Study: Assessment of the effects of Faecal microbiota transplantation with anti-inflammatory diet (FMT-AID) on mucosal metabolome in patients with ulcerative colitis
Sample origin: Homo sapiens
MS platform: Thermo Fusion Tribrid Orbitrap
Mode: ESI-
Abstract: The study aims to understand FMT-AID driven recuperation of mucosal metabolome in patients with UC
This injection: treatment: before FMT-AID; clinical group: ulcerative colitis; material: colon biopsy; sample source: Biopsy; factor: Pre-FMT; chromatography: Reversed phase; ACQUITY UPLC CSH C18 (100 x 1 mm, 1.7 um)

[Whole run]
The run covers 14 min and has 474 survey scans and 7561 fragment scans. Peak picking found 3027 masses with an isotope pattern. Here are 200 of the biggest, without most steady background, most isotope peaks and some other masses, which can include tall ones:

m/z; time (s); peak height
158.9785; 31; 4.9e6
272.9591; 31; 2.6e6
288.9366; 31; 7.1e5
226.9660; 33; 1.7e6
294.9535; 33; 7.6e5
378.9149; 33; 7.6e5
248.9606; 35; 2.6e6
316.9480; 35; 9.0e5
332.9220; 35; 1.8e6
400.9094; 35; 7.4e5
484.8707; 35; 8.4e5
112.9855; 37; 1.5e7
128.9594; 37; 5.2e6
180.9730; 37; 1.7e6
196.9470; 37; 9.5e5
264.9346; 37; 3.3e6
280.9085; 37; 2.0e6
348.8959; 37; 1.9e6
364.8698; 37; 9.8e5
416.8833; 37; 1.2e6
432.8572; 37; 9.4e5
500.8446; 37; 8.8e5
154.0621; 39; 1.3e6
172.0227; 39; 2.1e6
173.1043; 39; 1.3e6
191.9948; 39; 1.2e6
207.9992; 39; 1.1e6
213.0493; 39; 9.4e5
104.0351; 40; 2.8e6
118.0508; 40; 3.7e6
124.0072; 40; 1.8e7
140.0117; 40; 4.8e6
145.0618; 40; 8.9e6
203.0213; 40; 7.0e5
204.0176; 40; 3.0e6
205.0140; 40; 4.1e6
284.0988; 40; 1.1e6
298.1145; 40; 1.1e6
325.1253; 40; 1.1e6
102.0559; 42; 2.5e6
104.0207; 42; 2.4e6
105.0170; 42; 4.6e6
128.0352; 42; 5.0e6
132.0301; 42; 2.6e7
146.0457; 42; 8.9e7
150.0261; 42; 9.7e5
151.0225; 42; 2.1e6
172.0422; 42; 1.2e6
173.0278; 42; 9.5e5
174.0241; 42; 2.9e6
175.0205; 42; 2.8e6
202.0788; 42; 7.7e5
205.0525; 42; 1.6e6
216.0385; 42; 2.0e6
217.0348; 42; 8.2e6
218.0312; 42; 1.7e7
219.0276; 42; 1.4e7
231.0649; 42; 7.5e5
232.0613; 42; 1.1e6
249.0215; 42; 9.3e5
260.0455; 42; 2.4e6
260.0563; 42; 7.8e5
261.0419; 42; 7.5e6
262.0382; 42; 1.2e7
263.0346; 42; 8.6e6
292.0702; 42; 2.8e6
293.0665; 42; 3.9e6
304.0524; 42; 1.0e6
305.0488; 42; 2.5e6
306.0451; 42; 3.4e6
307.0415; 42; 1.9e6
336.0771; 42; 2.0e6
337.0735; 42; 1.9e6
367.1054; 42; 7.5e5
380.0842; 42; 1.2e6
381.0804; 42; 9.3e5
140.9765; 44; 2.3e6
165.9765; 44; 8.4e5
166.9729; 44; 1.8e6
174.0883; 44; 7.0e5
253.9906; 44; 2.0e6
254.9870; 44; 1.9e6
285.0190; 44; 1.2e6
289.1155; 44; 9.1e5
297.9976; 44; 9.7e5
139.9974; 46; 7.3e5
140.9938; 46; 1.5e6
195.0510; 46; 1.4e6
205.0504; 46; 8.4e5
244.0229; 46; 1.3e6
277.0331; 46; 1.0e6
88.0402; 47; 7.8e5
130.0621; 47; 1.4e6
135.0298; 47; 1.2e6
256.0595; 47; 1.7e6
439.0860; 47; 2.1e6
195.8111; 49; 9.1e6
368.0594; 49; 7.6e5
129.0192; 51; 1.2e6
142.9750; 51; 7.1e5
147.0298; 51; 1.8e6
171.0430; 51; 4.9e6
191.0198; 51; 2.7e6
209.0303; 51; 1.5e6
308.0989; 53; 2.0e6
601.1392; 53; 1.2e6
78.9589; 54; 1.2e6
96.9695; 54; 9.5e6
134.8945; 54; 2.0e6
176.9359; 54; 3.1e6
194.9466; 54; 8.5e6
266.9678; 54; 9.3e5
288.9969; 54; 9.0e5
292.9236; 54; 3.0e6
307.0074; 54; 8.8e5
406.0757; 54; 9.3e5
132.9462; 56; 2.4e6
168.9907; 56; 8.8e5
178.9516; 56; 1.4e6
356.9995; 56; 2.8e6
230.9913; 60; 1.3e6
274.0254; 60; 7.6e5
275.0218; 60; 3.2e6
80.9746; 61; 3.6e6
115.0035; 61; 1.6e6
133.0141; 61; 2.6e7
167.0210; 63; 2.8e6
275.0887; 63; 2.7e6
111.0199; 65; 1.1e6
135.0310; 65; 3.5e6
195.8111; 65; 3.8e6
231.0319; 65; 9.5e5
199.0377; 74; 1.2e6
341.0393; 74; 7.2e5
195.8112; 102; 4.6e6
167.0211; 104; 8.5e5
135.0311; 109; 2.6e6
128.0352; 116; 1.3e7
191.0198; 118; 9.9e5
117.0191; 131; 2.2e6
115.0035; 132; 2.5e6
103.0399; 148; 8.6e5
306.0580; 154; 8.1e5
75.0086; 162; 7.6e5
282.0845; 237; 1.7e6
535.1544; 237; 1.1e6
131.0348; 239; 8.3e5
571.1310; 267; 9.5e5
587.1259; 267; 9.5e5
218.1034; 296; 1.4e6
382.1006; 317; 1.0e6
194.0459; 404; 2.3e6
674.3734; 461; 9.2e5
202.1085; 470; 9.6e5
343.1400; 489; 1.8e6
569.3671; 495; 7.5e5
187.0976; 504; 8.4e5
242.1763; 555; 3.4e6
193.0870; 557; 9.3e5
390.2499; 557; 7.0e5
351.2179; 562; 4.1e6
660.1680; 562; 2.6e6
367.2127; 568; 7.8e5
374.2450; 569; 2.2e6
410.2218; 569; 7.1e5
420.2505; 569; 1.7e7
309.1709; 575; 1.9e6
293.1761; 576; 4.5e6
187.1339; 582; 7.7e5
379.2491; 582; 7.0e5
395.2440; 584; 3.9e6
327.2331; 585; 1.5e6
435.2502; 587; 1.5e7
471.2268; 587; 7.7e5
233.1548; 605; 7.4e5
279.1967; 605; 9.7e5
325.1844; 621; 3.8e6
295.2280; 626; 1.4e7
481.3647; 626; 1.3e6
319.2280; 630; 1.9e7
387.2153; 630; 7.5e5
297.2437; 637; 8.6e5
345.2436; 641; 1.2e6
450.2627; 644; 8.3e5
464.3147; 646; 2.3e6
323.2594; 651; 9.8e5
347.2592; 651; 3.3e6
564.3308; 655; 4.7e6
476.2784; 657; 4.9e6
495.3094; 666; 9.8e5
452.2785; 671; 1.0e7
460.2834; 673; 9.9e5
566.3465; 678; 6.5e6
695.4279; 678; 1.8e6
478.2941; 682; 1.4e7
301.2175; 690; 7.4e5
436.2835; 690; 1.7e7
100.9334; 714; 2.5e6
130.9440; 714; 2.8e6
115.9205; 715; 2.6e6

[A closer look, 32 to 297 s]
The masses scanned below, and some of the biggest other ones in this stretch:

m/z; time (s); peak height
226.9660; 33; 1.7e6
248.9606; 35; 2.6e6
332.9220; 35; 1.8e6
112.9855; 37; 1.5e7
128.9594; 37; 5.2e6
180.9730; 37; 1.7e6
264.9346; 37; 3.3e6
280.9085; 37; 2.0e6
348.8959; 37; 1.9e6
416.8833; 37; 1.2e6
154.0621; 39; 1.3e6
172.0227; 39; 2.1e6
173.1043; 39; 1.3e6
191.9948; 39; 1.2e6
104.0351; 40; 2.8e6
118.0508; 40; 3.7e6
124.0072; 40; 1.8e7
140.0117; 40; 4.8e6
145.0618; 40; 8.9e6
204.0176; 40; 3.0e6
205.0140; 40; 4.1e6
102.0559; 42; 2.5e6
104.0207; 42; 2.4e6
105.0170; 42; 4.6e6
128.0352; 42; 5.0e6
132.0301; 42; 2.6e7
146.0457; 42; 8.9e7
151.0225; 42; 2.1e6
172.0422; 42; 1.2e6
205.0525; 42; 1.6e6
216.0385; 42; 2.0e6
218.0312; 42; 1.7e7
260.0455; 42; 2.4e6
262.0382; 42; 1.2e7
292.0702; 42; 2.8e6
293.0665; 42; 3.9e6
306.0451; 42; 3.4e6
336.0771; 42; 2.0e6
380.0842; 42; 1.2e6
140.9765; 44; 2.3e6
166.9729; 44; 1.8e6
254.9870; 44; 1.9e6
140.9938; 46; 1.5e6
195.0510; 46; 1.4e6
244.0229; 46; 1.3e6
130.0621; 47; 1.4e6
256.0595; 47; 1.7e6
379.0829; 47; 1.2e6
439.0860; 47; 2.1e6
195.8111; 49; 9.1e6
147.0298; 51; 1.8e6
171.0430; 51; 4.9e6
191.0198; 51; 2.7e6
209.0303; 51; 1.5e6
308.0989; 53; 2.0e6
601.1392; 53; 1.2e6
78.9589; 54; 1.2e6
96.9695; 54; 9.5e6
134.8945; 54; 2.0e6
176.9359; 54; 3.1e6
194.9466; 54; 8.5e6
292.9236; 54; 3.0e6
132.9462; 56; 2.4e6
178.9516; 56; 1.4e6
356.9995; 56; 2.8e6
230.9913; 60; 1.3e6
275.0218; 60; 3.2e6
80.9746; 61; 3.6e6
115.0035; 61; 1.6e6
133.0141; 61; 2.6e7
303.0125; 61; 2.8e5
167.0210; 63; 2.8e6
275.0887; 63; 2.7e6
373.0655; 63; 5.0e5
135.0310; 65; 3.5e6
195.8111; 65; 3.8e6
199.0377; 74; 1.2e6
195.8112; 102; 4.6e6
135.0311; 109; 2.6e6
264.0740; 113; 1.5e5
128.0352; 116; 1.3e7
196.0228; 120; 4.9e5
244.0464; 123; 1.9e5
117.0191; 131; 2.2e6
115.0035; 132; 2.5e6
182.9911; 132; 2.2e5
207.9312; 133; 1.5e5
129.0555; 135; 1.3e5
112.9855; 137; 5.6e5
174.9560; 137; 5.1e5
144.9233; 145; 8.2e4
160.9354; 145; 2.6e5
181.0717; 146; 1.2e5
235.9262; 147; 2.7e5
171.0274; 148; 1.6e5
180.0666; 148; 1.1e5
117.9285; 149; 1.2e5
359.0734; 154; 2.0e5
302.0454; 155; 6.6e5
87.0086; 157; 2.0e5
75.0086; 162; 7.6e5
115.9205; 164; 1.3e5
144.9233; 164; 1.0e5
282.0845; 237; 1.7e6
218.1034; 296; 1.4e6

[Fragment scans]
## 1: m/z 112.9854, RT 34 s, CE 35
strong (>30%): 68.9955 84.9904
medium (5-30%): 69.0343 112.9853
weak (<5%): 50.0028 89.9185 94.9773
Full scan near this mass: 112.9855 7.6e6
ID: Precursor loses CO to 84.9904, CO2 to 68.9955. Peaks explained: 84.9904 CF3O-, 68.9955 CF3-. Likely Trifluoroacetic acid, O=C(O)C(F)(F)F (C2HF3O2, [M-H]-). Estimated probability 0.75.
Possible structures for C2HF3O2 [M-H]- (probability): 75% Trifluoroacetic acid, O=C(O)C(F)(F)F; 25% none of these

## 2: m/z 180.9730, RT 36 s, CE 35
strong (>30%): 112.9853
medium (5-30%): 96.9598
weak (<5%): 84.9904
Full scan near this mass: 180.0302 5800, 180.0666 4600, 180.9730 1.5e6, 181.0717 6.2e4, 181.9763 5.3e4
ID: Elutes with scan 1, and together they fit one molecule, C2HF3O2, as [M-H]- there and [M-H+HCOONa]- here. [M-H+HCOONa]- of C2HF3O2; best candidate, uncertain: Trifluoroacetic acid, O=C(O)C(F)(F)F. This ion alone may not settle the call. Estimated probability 0.70.

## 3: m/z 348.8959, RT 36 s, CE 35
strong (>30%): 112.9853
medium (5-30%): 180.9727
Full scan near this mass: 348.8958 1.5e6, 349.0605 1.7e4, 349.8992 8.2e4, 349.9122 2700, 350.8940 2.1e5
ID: Likely salt cluster ion: C5H3O8F3NaK2-. Estimated probability 0.91.

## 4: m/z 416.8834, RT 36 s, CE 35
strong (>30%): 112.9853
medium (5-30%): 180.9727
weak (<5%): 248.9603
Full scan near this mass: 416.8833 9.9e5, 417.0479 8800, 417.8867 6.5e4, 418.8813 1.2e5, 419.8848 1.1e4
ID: Likely salt cluster ion: C6H6O12Na3K2-. Estimated probability 0.88.

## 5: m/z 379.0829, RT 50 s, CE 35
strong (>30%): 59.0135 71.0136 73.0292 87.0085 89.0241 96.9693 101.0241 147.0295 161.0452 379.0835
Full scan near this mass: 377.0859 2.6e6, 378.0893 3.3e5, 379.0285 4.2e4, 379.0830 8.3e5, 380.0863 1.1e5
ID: Candidate ion formulas, none certain: C13H21N2O7P2-, score 0.20.

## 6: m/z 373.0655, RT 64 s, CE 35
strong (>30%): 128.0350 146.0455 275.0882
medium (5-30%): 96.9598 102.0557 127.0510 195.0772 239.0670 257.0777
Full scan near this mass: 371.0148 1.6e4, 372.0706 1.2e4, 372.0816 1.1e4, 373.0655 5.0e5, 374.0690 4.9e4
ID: Ion C10H18N2O11P-; neutral C10H19N2O11P, RDBE 3; structure open.

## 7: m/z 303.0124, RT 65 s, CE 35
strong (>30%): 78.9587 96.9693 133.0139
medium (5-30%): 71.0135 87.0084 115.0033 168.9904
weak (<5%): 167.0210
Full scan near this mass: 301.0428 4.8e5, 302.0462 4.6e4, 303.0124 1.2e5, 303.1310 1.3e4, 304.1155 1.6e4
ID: Fragments: 133.0139 C4H5O5-, 115.0033 C4H3O4-, 96.9693 H2O4P-, 78.9587 O3P-. Ion C7H12O11P-, likely [M-H]- of C7H13O11P; structure open. Estimated probability 0.98.
Possible structures for C7H13O11P [M-H]- (probability): 7% O=C(CC(O)C(=O)O)OC(O)C(O)COP(=O)(O)O (in silico); 3% O=C(O)C(O)C(O)C(O)C(O)C(=O)COP(=O)(O)O (in silico); 90% none of these

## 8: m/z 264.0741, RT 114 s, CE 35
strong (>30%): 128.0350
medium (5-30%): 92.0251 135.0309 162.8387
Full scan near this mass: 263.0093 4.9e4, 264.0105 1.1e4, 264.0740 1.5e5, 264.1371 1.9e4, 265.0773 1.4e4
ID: Ion C10H10N5O4-, likely [M-H]- of C10H11N5O4; structure open. Estimated probability 0.99.
Possible structures for C10H11N5O4 [M-H]- (probability): 39% 2-[3-(6-oxo-1H-purin-9-yl)propanoylamino]acetic acid, O=C(O)CNC(=O)CCn1cnc2c(=O)[nH]cnc21; 61% none of these

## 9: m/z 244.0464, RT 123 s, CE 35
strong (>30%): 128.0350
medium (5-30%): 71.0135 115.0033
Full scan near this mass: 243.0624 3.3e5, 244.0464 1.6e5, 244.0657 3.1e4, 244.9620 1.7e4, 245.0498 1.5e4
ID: The ion is C9H10NO7-. Estimated probability 1.00. Likely class: Carboxylic acids and derivatives.

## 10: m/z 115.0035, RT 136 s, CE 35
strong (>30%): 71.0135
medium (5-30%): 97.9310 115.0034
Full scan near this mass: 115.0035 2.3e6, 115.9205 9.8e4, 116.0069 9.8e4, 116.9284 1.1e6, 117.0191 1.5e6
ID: The ion is C4H3O4-. May be an in-source fragment. Estimated probability 0.92.

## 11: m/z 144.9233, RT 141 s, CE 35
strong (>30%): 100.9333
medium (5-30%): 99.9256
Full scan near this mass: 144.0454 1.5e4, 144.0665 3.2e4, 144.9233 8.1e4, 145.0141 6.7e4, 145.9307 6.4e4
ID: Reads as inorganic or metal-containing ion. Estimated probability 0.80. The spectrum may be mixed.

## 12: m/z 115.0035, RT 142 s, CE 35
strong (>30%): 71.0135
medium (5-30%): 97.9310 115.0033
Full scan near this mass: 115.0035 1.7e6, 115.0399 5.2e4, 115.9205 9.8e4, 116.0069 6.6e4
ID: Precursor loses CO2 to 71.0135. [M-H]- of C4H4O4; best candidate, uncertain: Fumaric acid, O=C(O)C=CC(=O)O. Estimated probability 0.67.
Possible structures for C4H4O4 [M-H]- (probability): 67% Fumaric acid, O=C(O)C=CC(=O)O; 33% none of these

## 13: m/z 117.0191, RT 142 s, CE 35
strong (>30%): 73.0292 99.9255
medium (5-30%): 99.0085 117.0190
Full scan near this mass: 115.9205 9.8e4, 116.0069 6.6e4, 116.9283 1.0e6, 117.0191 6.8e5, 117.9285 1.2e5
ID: Precursor loses CO2 to 73.0292. Assigned product ions: 99.0085 C4H3O3-, 73.0292 C3H5O2-. The ion is C4H5O4-. The spectrum may be mixed.

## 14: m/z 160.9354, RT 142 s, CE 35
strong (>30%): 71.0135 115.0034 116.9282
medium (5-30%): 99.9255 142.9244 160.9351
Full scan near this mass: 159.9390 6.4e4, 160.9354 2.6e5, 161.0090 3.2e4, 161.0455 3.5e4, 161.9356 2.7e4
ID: Likely iron adduct ion: FeCH3N3OS-. Estimated probability 0.95.

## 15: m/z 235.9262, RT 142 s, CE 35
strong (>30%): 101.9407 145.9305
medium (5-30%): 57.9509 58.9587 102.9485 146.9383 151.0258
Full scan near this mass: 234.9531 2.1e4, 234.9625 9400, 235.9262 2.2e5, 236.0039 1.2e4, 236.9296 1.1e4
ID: Reads as inorganic or metal-containing ion. Estimated probability 0.80.

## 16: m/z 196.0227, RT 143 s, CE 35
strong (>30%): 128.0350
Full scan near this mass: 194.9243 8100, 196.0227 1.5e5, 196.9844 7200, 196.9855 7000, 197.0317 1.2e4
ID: Best ion formula, uncertain: C6H7NNaO5-. This ion alone may not settle the call. Estimated probability 0.81.

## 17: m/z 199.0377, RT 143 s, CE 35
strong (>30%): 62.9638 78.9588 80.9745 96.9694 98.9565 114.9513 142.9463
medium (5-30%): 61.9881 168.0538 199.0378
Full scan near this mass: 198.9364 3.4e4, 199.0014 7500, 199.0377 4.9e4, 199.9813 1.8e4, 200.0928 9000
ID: Peaks explained: 96.9694 H2O4P-, 80.9745 H2O3P-, 78.9588 O3P-. The ion is C5H12O6P-. The spectrum may be mixed.

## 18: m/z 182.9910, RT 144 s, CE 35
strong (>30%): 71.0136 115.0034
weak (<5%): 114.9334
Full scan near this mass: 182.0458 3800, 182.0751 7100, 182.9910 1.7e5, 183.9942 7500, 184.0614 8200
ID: Appears at about the same time as scan 12, and together they fit one molecule, C4H4O4, as [M-H]- there and [M-H+HCOONa]- here. [M-H+HCOONa]- of C4H4O4; best candidate, uncertain: Fumaric acid, O=C(O)C=CC(=O)O. This ion alone may not settle the call. Estimated probability 0.62.

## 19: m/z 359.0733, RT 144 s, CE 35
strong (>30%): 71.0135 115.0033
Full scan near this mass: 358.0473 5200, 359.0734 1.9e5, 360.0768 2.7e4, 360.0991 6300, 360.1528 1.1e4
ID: Fragments: 115.0033 C4H3O4-, 71.0135 C3H3O2-. Best ion formula, uncertain: C13H15N2O10-. Estimated probability 0.60.

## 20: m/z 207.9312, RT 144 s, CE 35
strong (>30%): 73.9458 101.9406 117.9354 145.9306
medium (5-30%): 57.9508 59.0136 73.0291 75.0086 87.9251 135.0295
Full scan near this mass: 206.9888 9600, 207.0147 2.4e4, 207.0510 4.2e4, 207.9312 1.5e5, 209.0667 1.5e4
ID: Reads as inorganic or metal-containing ion. Estimated probability 0.80.

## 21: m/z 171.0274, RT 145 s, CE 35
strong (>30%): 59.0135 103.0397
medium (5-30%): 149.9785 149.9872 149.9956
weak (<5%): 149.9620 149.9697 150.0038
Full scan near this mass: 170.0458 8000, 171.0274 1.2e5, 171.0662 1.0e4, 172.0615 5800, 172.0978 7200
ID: [M-H+HCOONa]- of C4H8O3; best candidate, uncertain: 3-hydroxybutyric acid, CC(O)CC(=O)O. This ion alone may not settle the call. Estimated probability 0.55.

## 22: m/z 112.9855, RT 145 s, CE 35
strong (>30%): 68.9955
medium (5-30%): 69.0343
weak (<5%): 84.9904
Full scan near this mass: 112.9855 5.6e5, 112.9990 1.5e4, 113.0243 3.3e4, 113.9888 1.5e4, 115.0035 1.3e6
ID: Precursor loses CO2 to 68.9955. Assigned product ions: 84.9904 CF3O-, 68.9955 CF3-. Likely Trifluoroacetic acid, O=C(O)C(F)(F)F (C2HF3O2, [M-H]-). Estimated probability 0.81. Likely class: Carboxylic acids and derivatives.
Possible structures for C2HF3O2 [M-H]- (probability): 81% Trifluoroacetic acid, O=C(O)C(F)(F)F; 19% none of these

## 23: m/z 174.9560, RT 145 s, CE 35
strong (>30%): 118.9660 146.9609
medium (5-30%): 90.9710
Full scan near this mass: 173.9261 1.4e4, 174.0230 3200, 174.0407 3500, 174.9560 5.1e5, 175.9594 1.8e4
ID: Likely calcium adduct ion: CaC3H3O6-. Estimated probability 0.89.

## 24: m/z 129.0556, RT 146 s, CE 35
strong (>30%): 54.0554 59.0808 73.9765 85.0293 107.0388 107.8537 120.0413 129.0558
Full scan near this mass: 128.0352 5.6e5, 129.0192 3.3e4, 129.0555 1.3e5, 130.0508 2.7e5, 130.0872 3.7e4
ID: The ion is C6H9O3-. A better scan would help confirm this. Much of the strong signal is not assigned to this ion.

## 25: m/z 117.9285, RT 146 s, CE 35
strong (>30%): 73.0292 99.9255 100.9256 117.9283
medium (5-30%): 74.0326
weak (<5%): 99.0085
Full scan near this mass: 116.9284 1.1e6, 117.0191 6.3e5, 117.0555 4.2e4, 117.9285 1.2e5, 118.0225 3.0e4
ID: Reads as inorganic or metal-containing ion. A better scan would help confirm this. Estimated probability 0.78.

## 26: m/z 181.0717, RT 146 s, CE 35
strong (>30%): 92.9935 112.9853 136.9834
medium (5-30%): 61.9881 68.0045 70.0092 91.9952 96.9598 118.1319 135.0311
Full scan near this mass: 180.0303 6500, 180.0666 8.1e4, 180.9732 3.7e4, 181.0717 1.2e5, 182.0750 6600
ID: Best ion formula, uncertain: C6H13O6-. A better scan would help confirm this. Much of the strong signal is not assigned to this ion.

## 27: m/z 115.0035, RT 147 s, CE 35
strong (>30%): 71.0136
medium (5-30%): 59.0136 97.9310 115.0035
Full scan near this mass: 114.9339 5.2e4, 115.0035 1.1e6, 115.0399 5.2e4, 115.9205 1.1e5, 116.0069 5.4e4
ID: Precursor loses CO2 to 71.0136. [M-H]- of C4H4O4; best candidate, uncertain: Fumaric acid, O=C(O)C=CC(=O)O. Estimated probability 0.67.
Possible structures for C4H4O4 [M-H]- (probability): 67% Fumaric acid, O=C(O)C=CC(=O)O; 33% none of these

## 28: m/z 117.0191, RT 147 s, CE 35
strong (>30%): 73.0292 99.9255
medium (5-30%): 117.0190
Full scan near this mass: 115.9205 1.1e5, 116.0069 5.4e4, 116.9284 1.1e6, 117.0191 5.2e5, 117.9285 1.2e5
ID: Precursor loses CO2 to 73.0292. The ion is C4H5O4-. The spectrum may be mixed.

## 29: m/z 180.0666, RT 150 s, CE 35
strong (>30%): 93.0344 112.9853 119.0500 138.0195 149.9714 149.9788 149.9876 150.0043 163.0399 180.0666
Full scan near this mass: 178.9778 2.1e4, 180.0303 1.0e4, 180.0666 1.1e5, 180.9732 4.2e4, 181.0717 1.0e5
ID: Precursor loses NH3 to 163.0399, C3H6 to 138.0195.

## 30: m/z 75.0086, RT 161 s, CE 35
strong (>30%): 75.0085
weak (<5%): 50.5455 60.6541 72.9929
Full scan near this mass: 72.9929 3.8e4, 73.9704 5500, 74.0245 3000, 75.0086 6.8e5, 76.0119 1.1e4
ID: The ion is C2H3O3-. A better scan would help confirm this.

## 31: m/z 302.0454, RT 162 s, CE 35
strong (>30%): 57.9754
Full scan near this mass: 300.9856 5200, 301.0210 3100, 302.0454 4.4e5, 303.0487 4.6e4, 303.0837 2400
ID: Best ion formula, uncertain: C10H12N3O6S-. A better scan would help confirm this. Estimated probability 0.69.

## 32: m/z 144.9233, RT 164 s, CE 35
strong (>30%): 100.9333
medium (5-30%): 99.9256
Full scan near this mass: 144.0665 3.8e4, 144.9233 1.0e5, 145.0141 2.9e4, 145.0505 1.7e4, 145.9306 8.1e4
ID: Reads as inorganic or metal-containing ion. Estimated probability 0.80.

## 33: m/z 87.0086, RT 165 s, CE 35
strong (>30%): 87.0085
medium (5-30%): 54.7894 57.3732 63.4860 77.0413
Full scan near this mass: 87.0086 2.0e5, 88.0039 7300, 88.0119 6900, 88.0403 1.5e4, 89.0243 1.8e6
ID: Best ion formula, uncertain: C3H3O3-. This ion alone may not settle the call.

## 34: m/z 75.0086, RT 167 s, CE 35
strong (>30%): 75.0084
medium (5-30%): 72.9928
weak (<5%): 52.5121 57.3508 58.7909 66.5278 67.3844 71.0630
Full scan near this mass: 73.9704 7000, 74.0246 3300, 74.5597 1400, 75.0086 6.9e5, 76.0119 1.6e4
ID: The ion is C2H3O3-. A better scan would help confirm this.

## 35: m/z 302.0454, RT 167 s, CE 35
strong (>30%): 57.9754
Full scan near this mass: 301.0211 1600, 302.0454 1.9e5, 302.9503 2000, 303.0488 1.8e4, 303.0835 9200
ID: Best ion formula, uncertain: C10H12N3O6S-. A better scan would help confirm this. Estimated probability 0.70.

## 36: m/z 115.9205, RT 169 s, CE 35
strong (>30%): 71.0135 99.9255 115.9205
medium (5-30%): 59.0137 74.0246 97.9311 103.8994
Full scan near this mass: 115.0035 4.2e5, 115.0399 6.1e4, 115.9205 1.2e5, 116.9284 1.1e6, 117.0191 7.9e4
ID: Reads as inorganic or metal-containing ion. Estimated probability 0.80.

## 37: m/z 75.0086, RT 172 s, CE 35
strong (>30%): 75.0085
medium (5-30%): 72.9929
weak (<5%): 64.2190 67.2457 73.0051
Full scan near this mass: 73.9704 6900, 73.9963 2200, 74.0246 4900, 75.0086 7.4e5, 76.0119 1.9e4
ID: The ion is C2H3O3-. A better scan would help confirm this.

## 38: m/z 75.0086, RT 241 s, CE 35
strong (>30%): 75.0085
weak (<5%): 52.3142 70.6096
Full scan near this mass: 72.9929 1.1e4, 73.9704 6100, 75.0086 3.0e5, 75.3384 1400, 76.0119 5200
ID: The ion is C2H3O3-. A better scan would help confirm this.

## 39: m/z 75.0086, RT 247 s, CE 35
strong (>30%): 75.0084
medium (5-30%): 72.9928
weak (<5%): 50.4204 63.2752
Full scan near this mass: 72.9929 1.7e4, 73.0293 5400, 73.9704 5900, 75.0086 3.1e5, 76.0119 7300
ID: The ion is C2H3O3-. A better scan would help confirm this.

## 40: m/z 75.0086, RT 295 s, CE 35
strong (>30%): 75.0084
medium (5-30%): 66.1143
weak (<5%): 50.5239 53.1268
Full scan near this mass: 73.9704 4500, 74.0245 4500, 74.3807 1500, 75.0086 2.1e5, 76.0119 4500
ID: The ion is C2H3O3-. A better scan would help confirm this.

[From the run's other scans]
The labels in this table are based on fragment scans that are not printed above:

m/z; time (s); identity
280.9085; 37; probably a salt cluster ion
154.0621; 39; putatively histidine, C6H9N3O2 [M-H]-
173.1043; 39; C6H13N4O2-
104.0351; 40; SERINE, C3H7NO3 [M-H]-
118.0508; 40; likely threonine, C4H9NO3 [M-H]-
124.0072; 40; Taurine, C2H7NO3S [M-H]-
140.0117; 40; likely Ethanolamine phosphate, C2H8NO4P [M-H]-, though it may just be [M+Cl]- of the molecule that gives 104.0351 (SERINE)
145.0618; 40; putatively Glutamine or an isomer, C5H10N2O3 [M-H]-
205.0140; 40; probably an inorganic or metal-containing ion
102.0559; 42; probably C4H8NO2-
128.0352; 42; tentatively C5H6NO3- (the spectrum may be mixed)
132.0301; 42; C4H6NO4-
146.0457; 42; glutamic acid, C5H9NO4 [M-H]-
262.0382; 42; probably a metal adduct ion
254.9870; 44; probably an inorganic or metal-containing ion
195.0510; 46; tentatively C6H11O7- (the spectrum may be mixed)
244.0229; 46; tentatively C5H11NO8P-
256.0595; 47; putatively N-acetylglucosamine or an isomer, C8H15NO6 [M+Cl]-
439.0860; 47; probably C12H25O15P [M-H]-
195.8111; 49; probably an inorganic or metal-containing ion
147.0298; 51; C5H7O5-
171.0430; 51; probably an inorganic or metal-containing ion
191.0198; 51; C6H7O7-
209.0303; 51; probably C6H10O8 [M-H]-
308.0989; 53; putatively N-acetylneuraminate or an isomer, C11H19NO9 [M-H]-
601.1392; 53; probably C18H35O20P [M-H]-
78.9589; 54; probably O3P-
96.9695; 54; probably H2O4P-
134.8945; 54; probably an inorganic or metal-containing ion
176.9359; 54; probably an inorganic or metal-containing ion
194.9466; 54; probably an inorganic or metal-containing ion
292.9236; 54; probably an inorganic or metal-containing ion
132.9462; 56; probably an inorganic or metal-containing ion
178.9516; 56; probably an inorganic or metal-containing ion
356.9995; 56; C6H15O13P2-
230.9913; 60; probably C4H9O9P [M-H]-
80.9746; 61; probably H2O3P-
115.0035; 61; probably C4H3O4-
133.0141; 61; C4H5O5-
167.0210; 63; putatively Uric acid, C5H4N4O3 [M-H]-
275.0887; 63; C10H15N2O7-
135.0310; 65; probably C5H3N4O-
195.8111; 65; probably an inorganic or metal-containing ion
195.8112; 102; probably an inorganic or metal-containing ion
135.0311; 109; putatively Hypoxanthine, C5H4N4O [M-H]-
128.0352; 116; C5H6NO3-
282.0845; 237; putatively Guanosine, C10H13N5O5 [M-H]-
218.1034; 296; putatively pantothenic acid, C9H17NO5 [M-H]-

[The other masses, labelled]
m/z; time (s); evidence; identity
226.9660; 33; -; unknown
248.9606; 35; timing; probably [2M+Na-2H]- of the molecule that gives 112.9855 (likely Trifluoroacetic acid), usually a lab contaminant
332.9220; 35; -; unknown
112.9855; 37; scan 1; likely Trifluoroacetic acid, C2HF3O2 [M-H]-, usually a lab contaminant
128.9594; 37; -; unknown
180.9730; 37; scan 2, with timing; probably [M-H+HCOONa]- of the molecule that gives 112.9855 (likely Trifluoroacetic acid), usually a lab contaminant
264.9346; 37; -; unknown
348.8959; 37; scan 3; probably a salt cluster ion
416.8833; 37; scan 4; probably a salt cluster ion
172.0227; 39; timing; probably [M-H+HCOONa]- of the molecule that gives 104.0351 (SERINE)
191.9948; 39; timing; probably [M-H+HCOONa]- of the molecule that gives 124.0072 (Taurine)
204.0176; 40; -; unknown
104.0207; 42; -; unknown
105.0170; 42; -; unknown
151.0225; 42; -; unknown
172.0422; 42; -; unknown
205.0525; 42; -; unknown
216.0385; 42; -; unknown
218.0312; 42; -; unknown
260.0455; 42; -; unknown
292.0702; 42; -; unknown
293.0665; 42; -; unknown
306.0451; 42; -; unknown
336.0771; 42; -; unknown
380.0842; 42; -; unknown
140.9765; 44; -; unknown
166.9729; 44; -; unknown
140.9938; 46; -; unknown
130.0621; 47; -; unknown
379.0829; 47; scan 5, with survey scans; probably an isotope peak of 377.0858
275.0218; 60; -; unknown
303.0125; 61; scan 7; probably C7H13O11P [M-H]-
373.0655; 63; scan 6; C10H18N2O11P-
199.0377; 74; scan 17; probably C5H12O6P- (the spectrum may be mixed)
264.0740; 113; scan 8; probably C10H11N5O4 [M-H]-
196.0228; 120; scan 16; tentatively C6H7NNaO5-
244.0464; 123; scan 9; C9H10NO7-
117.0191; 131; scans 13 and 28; probably C4H5O4- (the spectrum may be mixed)
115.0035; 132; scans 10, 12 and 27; tentatively Fumaric acid, C4H4O4 [M-H]-
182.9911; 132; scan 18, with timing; probably [M-H+HCOONa]- of the molecule that gives 115.0035 (tentatively Fumaric acid)
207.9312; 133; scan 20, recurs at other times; probably an inorganic or metal-containing ion (perhaps background, or a peak's tail)
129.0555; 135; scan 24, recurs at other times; probably C6H9O3- (the spectrum may be mixed) (perhaps background, or a peak's tail)
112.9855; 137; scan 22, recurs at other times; likely Trifluoroacetic acid, C2HF3O2 [M-H]-, usually a lab contaminant (perhaps background, or a peak's tail)
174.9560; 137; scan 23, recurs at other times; probably a calcium adduct ion (perhaps background, or a peak's tail)
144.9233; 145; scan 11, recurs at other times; probably an inorganic or metal-containing ion (perhaps background, or a peak's tail)
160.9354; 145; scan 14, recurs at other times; probably an iron adduct ion (perhaps background, or a peak's tail)
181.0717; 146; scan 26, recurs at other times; tentatively C6H13O6- (the spectrum may be mixed) (perhaps background, or a peak's tail)
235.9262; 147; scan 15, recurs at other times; probably an inorganic or metal-containing ion (perhaps background, or a peak's tail)
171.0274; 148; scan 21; tentatively 3-hydroxybutyric acid, C4H8O3 [M-H+HCOONa]-
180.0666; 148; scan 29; unknown
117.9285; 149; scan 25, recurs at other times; probably an inorganic or metal-containing ion (perhaps background, or a peak's tail)
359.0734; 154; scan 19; tentatively C13H15N2O10-
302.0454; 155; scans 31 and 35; tentatively C10H12N3O6S-
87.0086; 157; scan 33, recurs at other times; tentatively C3H3O3- (perhaps background, or a peak's tail)
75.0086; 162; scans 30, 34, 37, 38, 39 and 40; probably C2H3O3-
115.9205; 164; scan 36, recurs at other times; probably an inorganic or metal-containing ion (perhaps background, or a peak's tail)
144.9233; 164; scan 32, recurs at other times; probably an inorganic or metal-containing ion (perhaps background, or a peak's tail)

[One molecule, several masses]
- At 37 s, 3 masses probably come from one molecule, likely Trifluoroacetic acid (C2HF3O2), usually a lab contaminant: 112.9855 [M-H]-, 180.9730 [M-H+HCOONa]- and 248.9606 [2M+Na-2H]-.
- At 40 s, 2 masses probably come from one molecule, Taurine (C2H7NO3S): 124.0072 [M-H]- and 191.9948 [M-H+HCOONa]-.
- At 40 s, 2 masses probably come from one molecule, SERINE (C3H7NO3): 104.0351 [M-H]- and 172.0227 [M-H+HCOONa]-.
- At 132 s, 2 masses probably come from one molecule, tentatively Fumaric acid (C4H4O4): 115.0035 [M-H]- and 182.9911 [M-H+HCOONa]-.